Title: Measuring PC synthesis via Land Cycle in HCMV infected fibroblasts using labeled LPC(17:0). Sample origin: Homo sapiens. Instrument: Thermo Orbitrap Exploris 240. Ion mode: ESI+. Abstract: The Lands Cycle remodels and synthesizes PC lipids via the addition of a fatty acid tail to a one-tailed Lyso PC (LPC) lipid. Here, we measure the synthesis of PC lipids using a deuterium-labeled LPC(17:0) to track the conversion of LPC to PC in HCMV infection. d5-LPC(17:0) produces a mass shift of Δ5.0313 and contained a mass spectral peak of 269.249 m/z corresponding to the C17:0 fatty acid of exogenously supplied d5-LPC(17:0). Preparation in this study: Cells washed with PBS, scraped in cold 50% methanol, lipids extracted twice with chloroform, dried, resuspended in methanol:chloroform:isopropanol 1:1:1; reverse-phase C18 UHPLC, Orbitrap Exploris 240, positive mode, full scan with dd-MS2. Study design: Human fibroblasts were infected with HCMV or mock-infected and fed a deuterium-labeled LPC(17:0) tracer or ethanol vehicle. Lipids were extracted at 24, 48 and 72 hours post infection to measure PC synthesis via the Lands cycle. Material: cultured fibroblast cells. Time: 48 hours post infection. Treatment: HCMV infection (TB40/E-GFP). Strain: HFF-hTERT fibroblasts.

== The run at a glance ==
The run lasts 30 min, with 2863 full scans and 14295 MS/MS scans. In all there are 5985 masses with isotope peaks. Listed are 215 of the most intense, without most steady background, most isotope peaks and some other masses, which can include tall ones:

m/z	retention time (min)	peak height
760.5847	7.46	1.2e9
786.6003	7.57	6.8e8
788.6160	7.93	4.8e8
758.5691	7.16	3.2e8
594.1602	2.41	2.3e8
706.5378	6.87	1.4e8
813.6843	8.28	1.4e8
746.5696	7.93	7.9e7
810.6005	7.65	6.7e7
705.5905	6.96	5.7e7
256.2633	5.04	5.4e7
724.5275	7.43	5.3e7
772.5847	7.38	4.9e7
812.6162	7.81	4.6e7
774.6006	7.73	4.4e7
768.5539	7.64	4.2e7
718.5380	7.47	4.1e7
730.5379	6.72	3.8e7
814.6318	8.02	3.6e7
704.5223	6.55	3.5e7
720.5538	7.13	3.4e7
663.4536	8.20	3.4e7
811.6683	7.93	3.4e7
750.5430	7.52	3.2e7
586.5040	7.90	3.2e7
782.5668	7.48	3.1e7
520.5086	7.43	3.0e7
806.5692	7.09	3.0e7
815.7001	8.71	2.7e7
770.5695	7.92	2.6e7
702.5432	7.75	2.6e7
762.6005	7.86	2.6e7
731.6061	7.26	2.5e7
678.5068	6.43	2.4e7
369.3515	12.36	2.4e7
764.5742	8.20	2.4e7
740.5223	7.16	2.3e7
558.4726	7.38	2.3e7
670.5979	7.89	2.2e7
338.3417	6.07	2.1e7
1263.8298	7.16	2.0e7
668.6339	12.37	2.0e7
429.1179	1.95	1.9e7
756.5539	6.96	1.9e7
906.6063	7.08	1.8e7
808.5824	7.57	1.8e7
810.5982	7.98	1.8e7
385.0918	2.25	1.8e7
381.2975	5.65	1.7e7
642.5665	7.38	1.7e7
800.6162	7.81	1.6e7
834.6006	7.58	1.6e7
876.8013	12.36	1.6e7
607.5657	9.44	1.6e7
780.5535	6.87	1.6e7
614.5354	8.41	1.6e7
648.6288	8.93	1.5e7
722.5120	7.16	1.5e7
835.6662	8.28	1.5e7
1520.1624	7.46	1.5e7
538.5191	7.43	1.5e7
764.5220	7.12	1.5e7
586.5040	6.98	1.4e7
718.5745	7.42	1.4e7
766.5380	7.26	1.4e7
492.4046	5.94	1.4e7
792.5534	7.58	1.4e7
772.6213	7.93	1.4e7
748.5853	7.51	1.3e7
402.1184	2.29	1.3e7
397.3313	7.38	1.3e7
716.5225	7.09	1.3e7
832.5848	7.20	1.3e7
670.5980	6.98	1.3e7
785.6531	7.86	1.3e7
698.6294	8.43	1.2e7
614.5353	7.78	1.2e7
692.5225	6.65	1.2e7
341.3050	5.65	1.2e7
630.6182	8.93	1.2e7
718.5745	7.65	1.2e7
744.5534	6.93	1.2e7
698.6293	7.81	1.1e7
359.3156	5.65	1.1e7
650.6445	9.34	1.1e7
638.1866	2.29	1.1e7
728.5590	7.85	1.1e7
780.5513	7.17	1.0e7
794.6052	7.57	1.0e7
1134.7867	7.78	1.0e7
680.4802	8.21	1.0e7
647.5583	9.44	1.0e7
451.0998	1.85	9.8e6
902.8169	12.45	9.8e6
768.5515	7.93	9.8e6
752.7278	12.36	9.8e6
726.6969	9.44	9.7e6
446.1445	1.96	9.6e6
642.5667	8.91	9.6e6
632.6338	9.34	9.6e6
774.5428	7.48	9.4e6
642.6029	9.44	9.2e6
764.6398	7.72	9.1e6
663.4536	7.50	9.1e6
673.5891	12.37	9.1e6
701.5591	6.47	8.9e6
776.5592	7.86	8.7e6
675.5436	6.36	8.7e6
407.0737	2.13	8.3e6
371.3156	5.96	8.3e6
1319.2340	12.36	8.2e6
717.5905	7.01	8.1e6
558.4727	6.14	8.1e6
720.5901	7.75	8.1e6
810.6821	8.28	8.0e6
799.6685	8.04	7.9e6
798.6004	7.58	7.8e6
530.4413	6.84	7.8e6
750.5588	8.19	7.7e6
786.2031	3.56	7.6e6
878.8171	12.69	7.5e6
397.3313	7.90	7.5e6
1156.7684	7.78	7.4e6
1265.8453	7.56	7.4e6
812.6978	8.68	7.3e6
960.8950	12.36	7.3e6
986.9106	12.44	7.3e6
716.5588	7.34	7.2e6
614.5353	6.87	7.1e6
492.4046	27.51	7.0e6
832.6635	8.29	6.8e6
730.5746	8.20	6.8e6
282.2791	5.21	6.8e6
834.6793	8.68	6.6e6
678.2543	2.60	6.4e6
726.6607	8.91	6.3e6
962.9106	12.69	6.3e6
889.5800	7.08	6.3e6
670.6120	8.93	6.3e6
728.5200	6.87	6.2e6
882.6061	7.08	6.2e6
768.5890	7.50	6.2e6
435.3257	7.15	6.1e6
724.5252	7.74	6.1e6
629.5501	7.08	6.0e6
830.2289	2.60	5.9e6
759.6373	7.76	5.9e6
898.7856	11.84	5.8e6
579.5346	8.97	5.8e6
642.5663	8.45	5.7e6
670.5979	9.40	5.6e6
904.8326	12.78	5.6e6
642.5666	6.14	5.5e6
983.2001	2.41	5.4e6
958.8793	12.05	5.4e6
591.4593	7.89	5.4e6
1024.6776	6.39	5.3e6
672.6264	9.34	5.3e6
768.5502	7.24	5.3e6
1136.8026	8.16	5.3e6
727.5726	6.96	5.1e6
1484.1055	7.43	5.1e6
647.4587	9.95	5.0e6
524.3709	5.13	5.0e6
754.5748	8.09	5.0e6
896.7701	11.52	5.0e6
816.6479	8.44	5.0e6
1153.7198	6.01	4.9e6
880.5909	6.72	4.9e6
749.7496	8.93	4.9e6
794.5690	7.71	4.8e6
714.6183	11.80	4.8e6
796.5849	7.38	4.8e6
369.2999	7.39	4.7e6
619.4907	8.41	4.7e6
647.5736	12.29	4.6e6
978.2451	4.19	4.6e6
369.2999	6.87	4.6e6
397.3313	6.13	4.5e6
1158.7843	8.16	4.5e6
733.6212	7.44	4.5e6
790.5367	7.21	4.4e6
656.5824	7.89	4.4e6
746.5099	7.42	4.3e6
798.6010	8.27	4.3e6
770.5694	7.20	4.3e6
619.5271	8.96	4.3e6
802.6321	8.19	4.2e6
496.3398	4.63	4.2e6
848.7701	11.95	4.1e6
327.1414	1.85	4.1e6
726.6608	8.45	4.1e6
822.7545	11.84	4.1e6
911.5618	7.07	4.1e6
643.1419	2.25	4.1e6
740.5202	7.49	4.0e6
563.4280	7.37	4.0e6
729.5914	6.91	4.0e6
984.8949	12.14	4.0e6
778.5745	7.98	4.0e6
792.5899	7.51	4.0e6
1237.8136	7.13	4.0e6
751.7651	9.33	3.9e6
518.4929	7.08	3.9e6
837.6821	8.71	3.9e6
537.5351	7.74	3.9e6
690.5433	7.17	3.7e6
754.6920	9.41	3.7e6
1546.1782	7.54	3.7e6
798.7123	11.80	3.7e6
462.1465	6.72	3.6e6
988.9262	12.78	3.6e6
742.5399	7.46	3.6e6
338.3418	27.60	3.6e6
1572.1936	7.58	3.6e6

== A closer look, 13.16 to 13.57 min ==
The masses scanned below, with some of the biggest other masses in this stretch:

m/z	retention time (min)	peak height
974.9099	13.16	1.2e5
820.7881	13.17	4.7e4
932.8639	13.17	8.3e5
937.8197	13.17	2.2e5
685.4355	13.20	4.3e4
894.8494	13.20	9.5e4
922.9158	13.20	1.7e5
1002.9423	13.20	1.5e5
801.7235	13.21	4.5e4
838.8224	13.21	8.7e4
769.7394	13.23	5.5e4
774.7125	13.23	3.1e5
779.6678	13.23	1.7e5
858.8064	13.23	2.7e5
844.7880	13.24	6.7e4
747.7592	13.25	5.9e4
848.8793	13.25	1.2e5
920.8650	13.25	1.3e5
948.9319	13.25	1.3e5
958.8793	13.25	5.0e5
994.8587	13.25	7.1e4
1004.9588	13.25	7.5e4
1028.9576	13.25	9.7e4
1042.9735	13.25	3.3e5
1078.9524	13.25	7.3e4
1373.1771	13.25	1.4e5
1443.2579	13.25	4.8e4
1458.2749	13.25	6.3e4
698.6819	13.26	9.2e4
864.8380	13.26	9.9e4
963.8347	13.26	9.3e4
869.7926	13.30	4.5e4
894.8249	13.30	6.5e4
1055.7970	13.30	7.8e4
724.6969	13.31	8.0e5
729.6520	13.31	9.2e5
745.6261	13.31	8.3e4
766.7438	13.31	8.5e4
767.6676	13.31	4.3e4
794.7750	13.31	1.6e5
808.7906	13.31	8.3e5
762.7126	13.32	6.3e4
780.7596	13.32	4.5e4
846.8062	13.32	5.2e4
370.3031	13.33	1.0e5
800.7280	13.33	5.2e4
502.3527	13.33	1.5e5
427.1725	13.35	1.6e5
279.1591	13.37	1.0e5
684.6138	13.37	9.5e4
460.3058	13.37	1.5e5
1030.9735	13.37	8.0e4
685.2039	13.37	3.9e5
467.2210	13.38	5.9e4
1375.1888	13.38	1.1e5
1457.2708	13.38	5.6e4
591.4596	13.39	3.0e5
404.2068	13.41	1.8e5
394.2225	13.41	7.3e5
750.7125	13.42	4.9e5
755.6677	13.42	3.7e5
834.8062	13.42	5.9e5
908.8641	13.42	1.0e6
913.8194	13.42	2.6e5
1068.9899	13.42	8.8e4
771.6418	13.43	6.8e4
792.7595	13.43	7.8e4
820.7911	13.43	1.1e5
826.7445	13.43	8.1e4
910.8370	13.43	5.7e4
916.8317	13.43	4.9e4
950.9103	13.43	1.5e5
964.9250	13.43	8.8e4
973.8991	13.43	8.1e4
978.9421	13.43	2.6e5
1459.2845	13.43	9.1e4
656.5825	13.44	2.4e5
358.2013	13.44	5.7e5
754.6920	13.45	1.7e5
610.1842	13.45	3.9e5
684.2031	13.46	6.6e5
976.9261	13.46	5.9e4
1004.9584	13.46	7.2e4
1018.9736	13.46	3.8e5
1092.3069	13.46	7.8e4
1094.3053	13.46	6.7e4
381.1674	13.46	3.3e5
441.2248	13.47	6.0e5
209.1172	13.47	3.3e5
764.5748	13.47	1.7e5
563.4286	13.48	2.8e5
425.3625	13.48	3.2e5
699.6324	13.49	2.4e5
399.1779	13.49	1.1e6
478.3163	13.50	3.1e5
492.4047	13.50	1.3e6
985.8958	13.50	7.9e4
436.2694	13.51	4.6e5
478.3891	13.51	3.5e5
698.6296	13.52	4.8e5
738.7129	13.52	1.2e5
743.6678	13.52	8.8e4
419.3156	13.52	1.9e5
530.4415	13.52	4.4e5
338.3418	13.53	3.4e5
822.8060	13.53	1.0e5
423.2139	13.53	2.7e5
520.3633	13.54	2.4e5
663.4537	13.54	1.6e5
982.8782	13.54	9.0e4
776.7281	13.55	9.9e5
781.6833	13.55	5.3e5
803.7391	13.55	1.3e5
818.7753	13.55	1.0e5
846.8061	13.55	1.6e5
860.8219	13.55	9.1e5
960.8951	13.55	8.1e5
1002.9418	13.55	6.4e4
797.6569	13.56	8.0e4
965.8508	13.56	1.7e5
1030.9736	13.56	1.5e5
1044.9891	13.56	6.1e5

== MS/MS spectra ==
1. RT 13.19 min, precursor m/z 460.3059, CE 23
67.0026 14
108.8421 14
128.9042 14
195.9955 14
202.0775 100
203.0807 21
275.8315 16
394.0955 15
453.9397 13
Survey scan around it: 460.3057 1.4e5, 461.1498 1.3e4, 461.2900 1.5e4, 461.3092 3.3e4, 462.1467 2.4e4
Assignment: Tentative formulas, best first: C27H42NO5+, score 0.18.

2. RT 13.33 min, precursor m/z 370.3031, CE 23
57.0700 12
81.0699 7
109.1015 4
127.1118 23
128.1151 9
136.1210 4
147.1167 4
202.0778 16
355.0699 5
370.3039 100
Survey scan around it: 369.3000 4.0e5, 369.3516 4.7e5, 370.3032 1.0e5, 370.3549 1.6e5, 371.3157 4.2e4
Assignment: Ion formula probably C22H41O4+. The spectrum may be mixed.

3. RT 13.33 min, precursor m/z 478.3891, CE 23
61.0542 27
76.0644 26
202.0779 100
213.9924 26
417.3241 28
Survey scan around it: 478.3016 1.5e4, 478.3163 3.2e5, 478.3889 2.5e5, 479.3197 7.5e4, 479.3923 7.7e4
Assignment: Ion formula probably C29H52NO4+. The spectrum may be mixed.

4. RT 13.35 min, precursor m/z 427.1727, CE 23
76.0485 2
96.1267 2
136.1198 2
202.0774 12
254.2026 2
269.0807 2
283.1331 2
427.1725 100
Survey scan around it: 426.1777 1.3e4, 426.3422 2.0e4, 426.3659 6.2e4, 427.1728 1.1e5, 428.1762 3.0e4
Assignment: Ion formula probably C22H28NaO7+. Another ion of the same compound would help confirm this.
Annotated peaks: m/z 427.1725 precursor; m/z 283.1331 C18H19O3+; m/z 269.0807 C16H13O4+; m/z 254.2026 C19H26+•; m/z 202.0774 C16H10+•

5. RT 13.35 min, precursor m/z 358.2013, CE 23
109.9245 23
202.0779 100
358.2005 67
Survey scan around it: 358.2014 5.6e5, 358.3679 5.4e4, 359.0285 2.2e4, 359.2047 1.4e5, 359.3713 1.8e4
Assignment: Ion formula probably C21H28NO4+. A better scan would help confirm this.

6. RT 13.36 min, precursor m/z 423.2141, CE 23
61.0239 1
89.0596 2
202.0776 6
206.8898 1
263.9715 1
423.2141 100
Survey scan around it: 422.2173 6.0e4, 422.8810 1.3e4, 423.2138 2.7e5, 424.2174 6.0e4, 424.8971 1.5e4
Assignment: Tentative formulas, best first: C24H32NaO5+, score 0.37.

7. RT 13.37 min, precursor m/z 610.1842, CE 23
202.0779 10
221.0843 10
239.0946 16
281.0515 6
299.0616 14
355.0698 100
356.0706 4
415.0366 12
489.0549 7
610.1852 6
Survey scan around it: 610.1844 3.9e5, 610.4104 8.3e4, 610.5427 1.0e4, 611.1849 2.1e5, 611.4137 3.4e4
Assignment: Likely siloxane background ion.

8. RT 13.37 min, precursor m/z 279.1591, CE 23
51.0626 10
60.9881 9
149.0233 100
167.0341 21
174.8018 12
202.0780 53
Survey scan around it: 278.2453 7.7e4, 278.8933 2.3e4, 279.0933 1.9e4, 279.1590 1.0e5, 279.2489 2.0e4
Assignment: C16H23O4+; most likely C16H22O4 as [M+H]+. No structure assigned.
Annotated peaks: m/z 167.0341 C8H7O4+; m/z 149.0233 C8H5O3+
Candidates for C16H22O4 [M+H]+, with the chance of each: Dibutyl phthalate, CCCCOC(=O)c1ccccc1C(=O)OCCCC 0.18; Octyl hydrogen phthalate, CCCCCCCCOC(=O)c1ccccc1C(=O)O 0.04; Diisobutyl phthalate, CC(C)COC(=O)c1ccccc1C(=O)OCC(C)C 0.04; not listed 0.74

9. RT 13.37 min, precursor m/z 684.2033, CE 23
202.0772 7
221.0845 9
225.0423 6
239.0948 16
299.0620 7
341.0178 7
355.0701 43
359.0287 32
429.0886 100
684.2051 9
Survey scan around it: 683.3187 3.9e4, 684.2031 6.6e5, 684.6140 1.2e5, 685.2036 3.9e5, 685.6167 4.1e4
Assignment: Likely siloxane background ion.

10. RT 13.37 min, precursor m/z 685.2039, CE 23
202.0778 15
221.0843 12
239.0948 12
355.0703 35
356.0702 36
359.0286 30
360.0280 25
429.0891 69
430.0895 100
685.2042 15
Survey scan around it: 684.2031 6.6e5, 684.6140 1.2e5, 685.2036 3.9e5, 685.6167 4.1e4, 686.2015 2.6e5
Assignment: Likely siloxane background ion.

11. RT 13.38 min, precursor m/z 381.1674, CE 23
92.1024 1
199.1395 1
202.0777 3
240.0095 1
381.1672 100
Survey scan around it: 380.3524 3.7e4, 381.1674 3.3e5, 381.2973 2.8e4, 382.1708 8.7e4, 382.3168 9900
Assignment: Ion formula probably C21H26NaO5+. Another ion of the same compound would help confirm this.
Annotated peaks: m/z 381.1672 precursor; m/z 202.0777 C16H10+•

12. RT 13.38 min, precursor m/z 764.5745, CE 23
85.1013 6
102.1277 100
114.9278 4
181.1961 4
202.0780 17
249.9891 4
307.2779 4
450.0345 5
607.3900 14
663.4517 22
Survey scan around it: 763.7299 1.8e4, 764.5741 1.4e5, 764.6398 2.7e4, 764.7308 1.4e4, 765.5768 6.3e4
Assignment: No annotation.

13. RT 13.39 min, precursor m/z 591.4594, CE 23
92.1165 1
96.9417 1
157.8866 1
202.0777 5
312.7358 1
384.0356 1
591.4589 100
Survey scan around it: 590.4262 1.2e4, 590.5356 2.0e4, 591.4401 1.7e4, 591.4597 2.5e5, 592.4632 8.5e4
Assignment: Ion formula probably C34H64NaO6+. A better scan would help confirm this.

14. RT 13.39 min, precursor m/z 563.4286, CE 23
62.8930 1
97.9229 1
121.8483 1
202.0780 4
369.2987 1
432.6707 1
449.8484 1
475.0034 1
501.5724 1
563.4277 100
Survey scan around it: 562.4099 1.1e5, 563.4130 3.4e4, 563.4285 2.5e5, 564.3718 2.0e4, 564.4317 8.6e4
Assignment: Composition C32H60NaO6+; not identified further. Another ion of the same compound would help confirm this.

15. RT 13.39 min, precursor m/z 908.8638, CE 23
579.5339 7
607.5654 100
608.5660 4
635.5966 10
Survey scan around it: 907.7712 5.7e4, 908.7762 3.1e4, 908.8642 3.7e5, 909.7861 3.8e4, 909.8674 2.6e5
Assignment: Level 3: TG 54:0 | C57H110O6 | [M+NH4]+.
Annotated peaks: m/z 635.5966 C41H79O4+; m/z 607.5654 C39H75O4+; m/z 579.5339 C37H71O4+

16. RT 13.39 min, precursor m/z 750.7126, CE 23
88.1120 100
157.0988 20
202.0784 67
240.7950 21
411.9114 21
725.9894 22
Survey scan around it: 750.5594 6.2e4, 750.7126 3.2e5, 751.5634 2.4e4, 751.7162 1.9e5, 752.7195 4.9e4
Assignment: Ion formula probably C51H92NO2+. A better scan would help confirm this.

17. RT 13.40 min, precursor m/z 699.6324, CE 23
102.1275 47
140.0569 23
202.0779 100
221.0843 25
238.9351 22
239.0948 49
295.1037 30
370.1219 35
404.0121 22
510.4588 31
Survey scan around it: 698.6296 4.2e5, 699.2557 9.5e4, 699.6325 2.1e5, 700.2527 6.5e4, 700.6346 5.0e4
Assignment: Ion formula probably C42H84NO6+. The selected precursor is its M+1 isotope peak.

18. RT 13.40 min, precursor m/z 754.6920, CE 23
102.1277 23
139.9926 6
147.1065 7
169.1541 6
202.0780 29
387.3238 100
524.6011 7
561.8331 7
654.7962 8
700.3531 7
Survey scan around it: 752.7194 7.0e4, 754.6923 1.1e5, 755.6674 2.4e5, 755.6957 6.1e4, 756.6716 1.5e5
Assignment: Ion formula probably C46H92NO6+.

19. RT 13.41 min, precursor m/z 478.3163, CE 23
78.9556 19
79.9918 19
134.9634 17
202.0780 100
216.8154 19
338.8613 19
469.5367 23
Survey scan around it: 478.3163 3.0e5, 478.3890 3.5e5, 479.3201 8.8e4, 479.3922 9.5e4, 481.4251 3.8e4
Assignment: Tentative formulas, best first: C27H44NO6+, score 0.08. The spectrum may be mixed.

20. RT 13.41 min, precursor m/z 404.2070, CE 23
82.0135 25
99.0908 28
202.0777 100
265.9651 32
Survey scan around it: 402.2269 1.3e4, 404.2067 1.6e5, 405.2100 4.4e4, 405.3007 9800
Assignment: Ion formula probably C22H30NO6+. A better scan would help confirm this.
Annotated peaks: m/z 202.0777 C16H10+•

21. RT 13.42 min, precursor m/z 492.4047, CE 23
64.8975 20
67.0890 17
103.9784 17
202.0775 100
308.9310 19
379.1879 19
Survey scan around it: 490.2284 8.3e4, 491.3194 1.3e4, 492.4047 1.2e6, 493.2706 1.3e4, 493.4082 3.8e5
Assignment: Ion formula probably C30H54NO4+. A better scan would help confirm this.

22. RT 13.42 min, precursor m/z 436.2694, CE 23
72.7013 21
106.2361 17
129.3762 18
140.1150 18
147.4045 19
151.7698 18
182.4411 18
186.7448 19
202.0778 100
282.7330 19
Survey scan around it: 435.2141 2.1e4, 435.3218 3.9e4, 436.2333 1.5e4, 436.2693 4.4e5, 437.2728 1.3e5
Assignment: Ion formula probably C24H38NO6+. Some main peaks are unassigned, so the spectrum may be mixed.

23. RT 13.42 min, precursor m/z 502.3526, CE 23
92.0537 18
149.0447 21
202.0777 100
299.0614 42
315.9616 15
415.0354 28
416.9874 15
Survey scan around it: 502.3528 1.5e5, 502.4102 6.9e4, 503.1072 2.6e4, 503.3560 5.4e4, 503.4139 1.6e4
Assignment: Likely siloxane background ion.

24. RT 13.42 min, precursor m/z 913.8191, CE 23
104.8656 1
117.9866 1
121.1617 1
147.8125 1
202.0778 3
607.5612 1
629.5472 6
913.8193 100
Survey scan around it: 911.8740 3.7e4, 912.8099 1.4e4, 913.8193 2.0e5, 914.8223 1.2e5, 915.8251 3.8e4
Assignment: Elutes with scan 15, and together they fit one molecule, C57H110O6, as [M+NH4]+ there and [M+Na]+ here. The ion is then C57H110NaO6+.

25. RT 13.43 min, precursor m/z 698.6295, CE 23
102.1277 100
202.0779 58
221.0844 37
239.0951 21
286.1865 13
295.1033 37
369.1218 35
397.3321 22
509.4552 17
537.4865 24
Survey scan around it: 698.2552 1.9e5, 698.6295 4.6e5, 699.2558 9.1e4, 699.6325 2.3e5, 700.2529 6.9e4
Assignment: Composition C42H84NO6+; not identified further. A better scan would help confirm this.

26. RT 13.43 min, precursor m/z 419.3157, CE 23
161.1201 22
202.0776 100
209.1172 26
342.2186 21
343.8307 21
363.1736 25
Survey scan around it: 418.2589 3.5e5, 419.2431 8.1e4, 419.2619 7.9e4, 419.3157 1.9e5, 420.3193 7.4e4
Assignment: Not annotated.

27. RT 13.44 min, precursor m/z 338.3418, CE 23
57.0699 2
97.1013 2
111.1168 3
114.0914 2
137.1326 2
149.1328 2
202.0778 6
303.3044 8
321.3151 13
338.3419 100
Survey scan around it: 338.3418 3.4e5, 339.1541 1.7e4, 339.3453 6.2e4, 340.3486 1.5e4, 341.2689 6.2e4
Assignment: A weak lead: FA 22:1 amide, C22H43NO, [M+H]+.
Annotated peaks: m/z 338.3419 precursor; m/z 321.3151 C22H41O+; m/z 303.3044 C22H39+; m/z 149.1328 C11H17+; m/z 137.1326 C10H17+; m/z 114.0914 C6H12NO+; m/z 111.1168 C8H15+; m/z 97.1013 C7H13+; m/z 57.0699 C4H9+

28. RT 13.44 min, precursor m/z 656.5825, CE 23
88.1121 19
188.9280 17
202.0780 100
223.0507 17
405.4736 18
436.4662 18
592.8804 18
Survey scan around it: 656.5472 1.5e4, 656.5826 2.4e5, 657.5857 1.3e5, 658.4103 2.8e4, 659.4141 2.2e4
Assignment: Ion formula probably C39H78NO6+. A better scan would help confirm this.

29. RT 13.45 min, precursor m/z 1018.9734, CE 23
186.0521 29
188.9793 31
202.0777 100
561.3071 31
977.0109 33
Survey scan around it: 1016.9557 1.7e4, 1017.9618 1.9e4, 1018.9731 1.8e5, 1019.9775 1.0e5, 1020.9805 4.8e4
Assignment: Ion formula probably C65H128NO6+.

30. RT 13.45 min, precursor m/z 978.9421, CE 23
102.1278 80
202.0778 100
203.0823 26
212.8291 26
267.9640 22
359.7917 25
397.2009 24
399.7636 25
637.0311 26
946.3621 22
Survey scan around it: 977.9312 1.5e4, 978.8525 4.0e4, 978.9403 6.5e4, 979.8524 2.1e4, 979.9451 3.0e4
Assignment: Ion formula probably C62H124NO6+.

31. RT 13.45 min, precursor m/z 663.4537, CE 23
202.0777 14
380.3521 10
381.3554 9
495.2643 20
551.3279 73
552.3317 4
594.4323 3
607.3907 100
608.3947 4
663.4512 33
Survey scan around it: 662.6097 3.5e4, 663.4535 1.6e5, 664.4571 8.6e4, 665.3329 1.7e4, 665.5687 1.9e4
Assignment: [M+H]+ of C42H63O4P, probably Tris(2,4-di-tert-butylphenyl)phosphate, CC(C)(C)c1ccc(OP(=O)(Oc2ccc(C(C)(C)C)cc2C(C)(C)C)Oc2ccc(C(C)(C)C)cc2C(C)(C)C)c(C(C)(C)C)c1.
Annotated peaks: m/z 663.4512 precursor; m/z 607.3907 C38H56O4P+; m/z 551.3279 C34H48O4P+; m/z 495.2643 C30H40O4P+; m/z 202.0777 C16H10+•
Candidates for C42H63O4P [M+H]+, with the chance of each: Tris(2,4-di-tert-butylphenyl)phosphate, CC(C)(C)c1ccc(OP(=O)(Oc2ccc(C(C)(C)C)cc2C(C)(C)C)Oc2ccc(C(C)(C)C)cc2C(C)(C)C)c(C(C)(C)C)c1 0.77; not listed 0.23

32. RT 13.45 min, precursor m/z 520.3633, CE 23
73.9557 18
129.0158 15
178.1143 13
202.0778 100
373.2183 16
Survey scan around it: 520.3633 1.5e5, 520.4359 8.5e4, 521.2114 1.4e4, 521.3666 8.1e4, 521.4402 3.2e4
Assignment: Tentative formulas, best first: C30H50NO6+, score 0.22.

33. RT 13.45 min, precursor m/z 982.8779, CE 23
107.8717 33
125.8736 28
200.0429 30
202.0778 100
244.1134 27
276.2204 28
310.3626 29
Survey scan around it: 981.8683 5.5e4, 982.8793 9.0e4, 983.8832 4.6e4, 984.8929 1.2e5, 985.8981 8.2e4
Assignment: Ion formula probably C63H116NO6+. A better scan would help confirm this. Some main peaks are unassigned, so the spectrum may be mixed.

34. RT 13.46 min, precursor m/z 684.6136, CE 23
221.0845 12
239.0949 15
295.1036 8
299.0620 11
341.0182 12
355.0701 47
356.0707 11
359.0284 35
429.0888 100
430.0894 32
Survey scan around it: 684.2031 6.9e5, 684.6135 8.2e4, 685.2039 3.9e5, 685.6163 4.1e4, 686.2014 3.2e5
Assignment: Likely siloxane background ion. The spectrum may be mixed.

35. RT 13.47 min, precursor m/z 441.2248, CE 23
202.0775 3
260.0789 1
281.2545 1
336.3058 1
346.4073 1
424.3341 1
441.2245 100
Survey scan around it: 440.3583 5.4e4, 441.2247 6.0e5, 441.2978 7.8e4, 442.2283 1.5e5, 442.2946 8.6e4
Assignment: Ion formula probably C24H34NaO6+. Another ion of the same compound would help confirm this.

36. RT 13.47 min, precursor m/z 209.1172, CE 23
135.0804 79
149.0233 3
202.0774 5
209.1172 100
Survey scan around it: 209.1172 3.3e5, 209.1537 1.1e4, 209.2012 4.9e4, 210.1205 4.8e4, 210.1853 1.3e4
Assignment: C12H17O3+; most likely C12H16O3 as [M+H]+. No structure assigned.
Annotated peaks: m/z 209.1172 precursor; m/z 135.0804 C9H11O+

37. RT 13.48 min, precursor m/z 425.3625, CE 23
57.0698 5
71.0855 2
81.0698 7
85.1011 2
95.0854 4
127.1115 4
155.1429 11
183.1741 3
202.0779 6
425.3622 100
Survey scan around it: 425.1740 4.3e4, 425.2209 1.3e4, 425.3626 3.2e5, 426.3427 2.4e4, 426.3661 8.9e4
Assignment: Ion formula probably C26H49O4+. Possibly formed in the source.
Annotated peaks: m/z 425.3622 precursor; m/z 183.1741 C12H23O+; m/z 155.1429 C10H19O+; m/z 127.1115 C8H15O+; m/z 95.0854 C7H11+; m/z 85.1011 C6H13+; m/z 81.0698 C6H9+; m/z 71.0855 C5H11+; m/z 57.0698 C4H9+

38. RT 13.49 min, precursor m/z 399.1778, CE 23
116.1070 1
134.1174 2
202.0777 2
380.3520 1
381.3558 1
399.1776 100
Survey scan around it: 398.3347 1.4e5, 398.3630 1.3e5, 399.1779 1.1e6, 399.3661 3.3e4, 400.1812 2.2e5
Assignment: Ion formula probably C21H28NaO6+. Another ion of the same compound would help confirm this.

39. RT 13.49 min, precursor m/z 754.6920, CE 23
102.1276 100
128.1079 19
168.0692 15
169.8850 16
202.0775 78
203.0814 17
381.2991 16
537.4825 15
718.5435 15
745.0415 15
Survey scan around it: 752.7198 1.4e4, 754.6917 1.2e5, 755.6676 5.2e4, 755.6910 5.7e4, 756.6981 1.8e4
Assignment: Ion formula probably C46H92NO6+.

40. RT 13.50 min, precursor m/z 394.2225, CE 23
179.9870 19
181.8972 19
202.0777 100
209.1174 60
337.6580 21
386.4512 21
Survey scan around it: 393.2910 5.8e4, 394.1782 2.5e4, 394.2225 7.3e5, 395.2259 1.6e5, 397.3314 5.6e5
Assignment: Ion formula probably C21H32NO6+. A better scan would help confirm this.
Annotated peaks: m/z 209.1174 C12H17O3+; m/z 202.0777 C16H10+•

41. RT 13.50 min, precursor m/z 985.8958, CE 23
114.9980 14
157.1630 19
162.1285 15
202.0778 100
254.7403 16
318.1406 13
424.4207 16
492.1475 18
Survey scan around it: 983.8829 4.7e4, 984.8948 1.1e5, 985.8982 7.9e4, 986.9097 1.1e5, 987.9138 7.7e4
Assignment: Ion formula probably C63H118NO6+.

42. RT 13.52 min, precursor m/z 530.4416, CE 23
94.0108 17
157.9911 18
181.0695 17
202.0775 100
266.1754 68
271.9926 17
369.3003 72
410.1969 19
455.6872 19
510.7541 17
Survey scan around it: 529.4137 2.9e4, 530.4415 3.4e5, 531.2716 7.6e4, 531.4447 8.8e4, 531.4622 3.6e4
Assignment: Ion formula probably C30H60NO6+. A better scan would help confirm this.

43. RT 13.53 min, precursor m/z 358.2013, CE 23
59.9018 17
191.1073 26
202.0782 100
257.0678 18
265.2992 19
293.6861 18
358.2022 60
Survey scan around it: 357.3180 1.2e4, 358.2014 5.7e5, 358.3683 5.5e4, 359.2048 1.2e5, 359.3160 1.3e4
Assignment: Ion formula probably C21H28NO4+. A better scan would help confirm this.

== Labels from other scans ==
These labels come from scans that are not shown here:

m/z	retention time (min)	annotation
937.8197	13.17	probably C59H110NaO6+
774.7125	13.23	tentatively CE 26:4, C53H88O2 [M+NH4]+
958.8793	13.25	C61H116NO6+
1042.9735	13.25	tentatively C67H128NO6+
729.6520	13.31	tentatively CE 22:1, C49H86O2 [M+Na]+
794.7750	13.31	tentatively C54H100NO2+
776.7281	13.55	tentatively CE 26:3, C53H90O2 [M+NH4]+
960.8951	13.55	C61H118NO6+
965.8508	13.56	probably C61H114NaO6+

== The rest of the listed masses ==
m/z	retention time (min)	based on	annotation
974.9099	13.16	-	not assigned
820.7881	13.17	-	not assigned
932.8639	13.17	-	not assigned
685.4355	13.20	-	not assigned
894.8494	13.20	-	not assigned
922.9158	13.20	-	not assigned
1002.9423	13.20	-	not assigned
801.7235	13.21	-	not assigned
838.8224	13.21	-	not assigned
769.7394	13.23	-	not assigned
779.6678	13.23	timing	probably [M+Na]+ of the molecule that gives 774.7125 (tentatively CE 26:4)
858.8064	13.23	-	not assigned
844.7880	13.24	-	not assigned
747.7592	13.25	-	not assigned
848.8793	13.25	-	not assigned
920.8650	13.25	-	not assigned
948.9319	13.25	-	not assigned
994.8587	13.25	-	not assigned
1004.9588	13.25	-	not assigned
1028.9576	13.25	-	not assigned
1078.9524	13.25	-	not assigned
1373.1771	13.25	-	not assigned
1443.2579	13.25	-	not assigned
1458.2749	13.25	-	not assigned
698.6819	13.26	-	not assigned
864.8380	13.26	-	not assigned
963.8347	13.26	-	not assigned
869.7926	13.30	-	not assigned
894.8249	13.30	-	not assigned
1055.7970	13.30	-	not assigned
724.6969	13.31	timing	probably [M+NH4]+ of the molecule that gives 729.6520 (tentatively CE 22:1)
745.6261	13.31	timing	probably [M+K]+ of the molecule that gives 729.6520 (tentatively CE 22:1)
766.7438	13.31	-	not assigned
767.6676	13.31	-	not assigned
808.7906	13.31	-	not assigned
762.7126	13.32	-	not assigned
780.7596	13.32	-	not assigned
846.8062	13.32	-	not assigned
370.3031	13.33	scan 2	perhaps an isotope peak of C22H41O4+
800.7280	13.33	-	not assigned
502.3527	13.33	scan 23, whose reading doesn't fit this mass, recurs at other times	not assigned (perhaps background, or a peak's tail)
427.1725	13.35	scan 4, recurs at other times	tentatively C22H28NaO7+ (perhaps background, or a peak's tail)
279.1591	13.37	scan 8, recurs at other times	probably C16H22O4 [M+H]+ (perhaps background, or a peak's tail)
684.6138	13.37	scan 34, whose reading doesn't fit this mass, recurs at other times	not assigned (perhaps background, or a peak's tail)
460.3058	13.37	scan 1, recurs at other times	not assigned (perhaps background, or a peak's tail)
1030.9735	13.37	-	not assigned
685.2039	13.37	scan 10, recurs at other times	probably a siloxane background ion (perhaps background, or a peak's tail)
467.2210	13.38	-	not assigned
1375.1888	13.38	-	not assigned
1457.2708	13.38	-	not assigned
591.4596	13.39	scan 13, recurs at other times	tentatively C34H64NaO6+ (perhaps background, or a peak's tail)
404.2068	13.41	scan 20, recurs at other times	tentatively C22H30NO6+ (perhaps background, or a peak's tail)
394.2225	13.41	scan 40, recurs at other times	tentatively C21H32NO6+ (perhaps background, or a peak's tail)
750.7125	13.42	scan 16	tentatively C51H92NO2+, which with 755.6677 and 771.6418 fits [M+NH4]+ of C51H88O2
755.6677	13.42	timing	probably [M+Na]+ of the molecule that gives 750.7125 (tentatively C51H88O2)
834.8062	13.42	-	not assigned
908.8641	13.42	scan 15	TG 54:0, C57H110O6 [M+NH4]+
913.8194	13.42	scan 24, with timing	probably [M+Na]+ of the molecule that gives 908.8641 (TG 54:0)
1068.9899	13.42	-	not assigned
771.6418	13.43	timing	probably [M+K]+ of the molecule that gives 750.7125 (tentatively C51H88O2)
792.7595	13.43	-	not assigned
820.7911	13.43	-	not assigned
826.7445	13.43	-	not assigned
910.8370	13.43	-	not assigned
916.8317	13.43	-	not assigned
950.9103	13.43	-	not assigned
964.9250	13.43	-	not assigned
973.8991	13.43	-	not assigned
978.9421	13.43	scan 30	tentatively C62H124NO6+
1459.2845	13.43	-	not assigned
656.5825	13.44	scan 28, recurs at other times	tentatively C39H78NO6+ (perhaps background, or a peak's tail)
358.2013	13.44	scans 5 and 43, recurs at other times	tentatively C21H28NO4+ (perhaps background, or a peak's tail)
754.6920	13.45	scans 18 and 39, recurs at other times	tentatively C46H92NO6+ (perhaps background, or a peak's tail)
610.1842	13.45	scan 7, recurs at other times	probably a siloxane background ion (perhaps background, or a peak's tail)
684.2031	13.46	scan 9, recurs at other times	probably a siloxane background ion (perhaps background, or a peak's tail)
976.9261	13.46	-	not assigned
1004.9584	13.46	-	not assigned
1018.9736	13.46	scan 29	tentatively C65H128NO6+
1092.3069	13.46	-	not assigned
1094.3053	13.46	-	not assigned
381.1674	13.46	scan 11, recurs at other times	tentatively C21H26NaO5+ (perhaps background, or a peak's tail)
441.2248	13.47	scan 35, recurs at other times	tentatively C24H34NaO6+ (perhaps background, or a peak's tail)
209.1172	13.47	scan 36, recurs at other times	probably C12H16O3 [M+H]+ (perhaps background, or a peak's tail)
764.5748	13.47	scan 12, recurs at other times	not assigned (perhaps background, or a peak's tail)
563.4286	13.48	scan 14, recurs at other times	probably C32H60NaO6+ (perhaps background, or a peak's tail)
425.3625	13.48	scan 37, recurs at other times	tentatively C26H49O4+ (perhaps background, or a peak's tail)
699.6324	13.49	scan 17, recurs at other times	perhaps an isotope peak of C42H84NO6+ (perhaps background, or a peak's tail)
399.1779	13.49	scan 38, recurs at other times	tentatively C21H28NaO6+ (perhaps background, or a peak's tail)
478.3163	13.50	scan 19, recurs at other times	not assigned (perhaps background, or a peak's tail)
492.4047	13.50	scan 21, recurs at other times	tentatively C30H54NO4+ (perhaps background, or a peak's tail)
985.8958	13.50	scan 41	perhaps an isotope peak of C63H118NO6+
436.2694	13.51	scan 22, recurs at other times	tentatively C24H38NO6+ (the spectrum may be mixed) (perhaps background, or a peak's tail)
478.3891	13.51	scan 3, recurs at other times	tentatively C29H52NO4+ (the spectrum may be mixed) (perhaps background, or a peak's tail)
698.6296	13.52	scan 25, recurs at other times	probably C42H84NO6+ (perhaps background, or a peak's tail)
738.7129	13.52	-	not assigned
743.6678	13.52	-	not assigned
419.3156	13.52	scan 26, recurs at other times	not assigned (perhaps background, or a peak's tail)
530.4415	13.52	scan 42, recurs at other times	tentatively C30H60NO6+ (perhaps background, or a peak's tail)
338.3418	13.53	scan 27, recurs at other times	tentatively FA 22:1 amide, C22H43NO [M+H]+, usually a lab contaminant (perhaps background, or a peak's tail)
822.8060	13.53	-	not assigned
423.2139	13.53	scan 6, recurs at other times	not assigned (perhaps background, or a peak's tail)
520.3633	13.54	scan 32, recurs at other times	not assigned (perhaps background, or a peak's tail)
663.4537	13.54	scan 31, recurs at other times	likely Tris(2,4-di-tert-butylphenyl)phosphate, C42H63O4P [M+H]+, usually a lab contaminant (perhaps background, or a peak's tail)
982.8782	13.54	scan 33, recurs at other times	tentatively C63H116NO6+ (the spectrum may be mixed) (perhaps background, or a peak's tail)
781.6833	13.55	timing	probably [M+Na]+ of the molecule that gives 776.7281 (tentatively CE 26:3)
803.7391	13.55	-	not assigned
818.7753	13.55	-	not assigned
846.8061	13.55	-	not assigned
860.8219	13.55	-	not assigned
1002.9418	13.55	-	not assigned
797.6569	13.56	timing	probably [M+K]+ of the molecule that gives 776.7281 (tentatively CE 26:3)
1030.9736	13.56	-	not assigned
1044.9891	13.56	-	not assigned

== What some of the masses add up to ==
- At 13.23 min, 2 masses probably come from one molecule, tentatively CE 26:4 (C53H88O2): 774.7125 [M+NH4]+ and 779.6678 [M+Na]+.
- At 13.31 min, 3 masses probably come from one molecule, tentatively CE 22:1 (C49H86O2): 729.6520 [M+Na]+, 724.6969 [M+NH4]+ and 745.6261 [M+K]+.
- At 13.42 min, 2 masses probably come from one molecule, TG 54:0 (C57H110O6): 908.8641 [M+NH4]+ and 913.8194 [M+Na]+.
- At 13.42 min, 3 masses probably come from one molecule, C51H88O2: 750.7125 [M+NH4]+, 755.6677 [M+Na]+ and 771.6418 [M+K]+.
- At 13.55 min, 3 masses probably come from one molecule, tentatively CE 26:3 (C53H90O2): 776.7281 [M+NH4]+, 781.6833 [M+Na]+ and 797.6569 [M+K]+.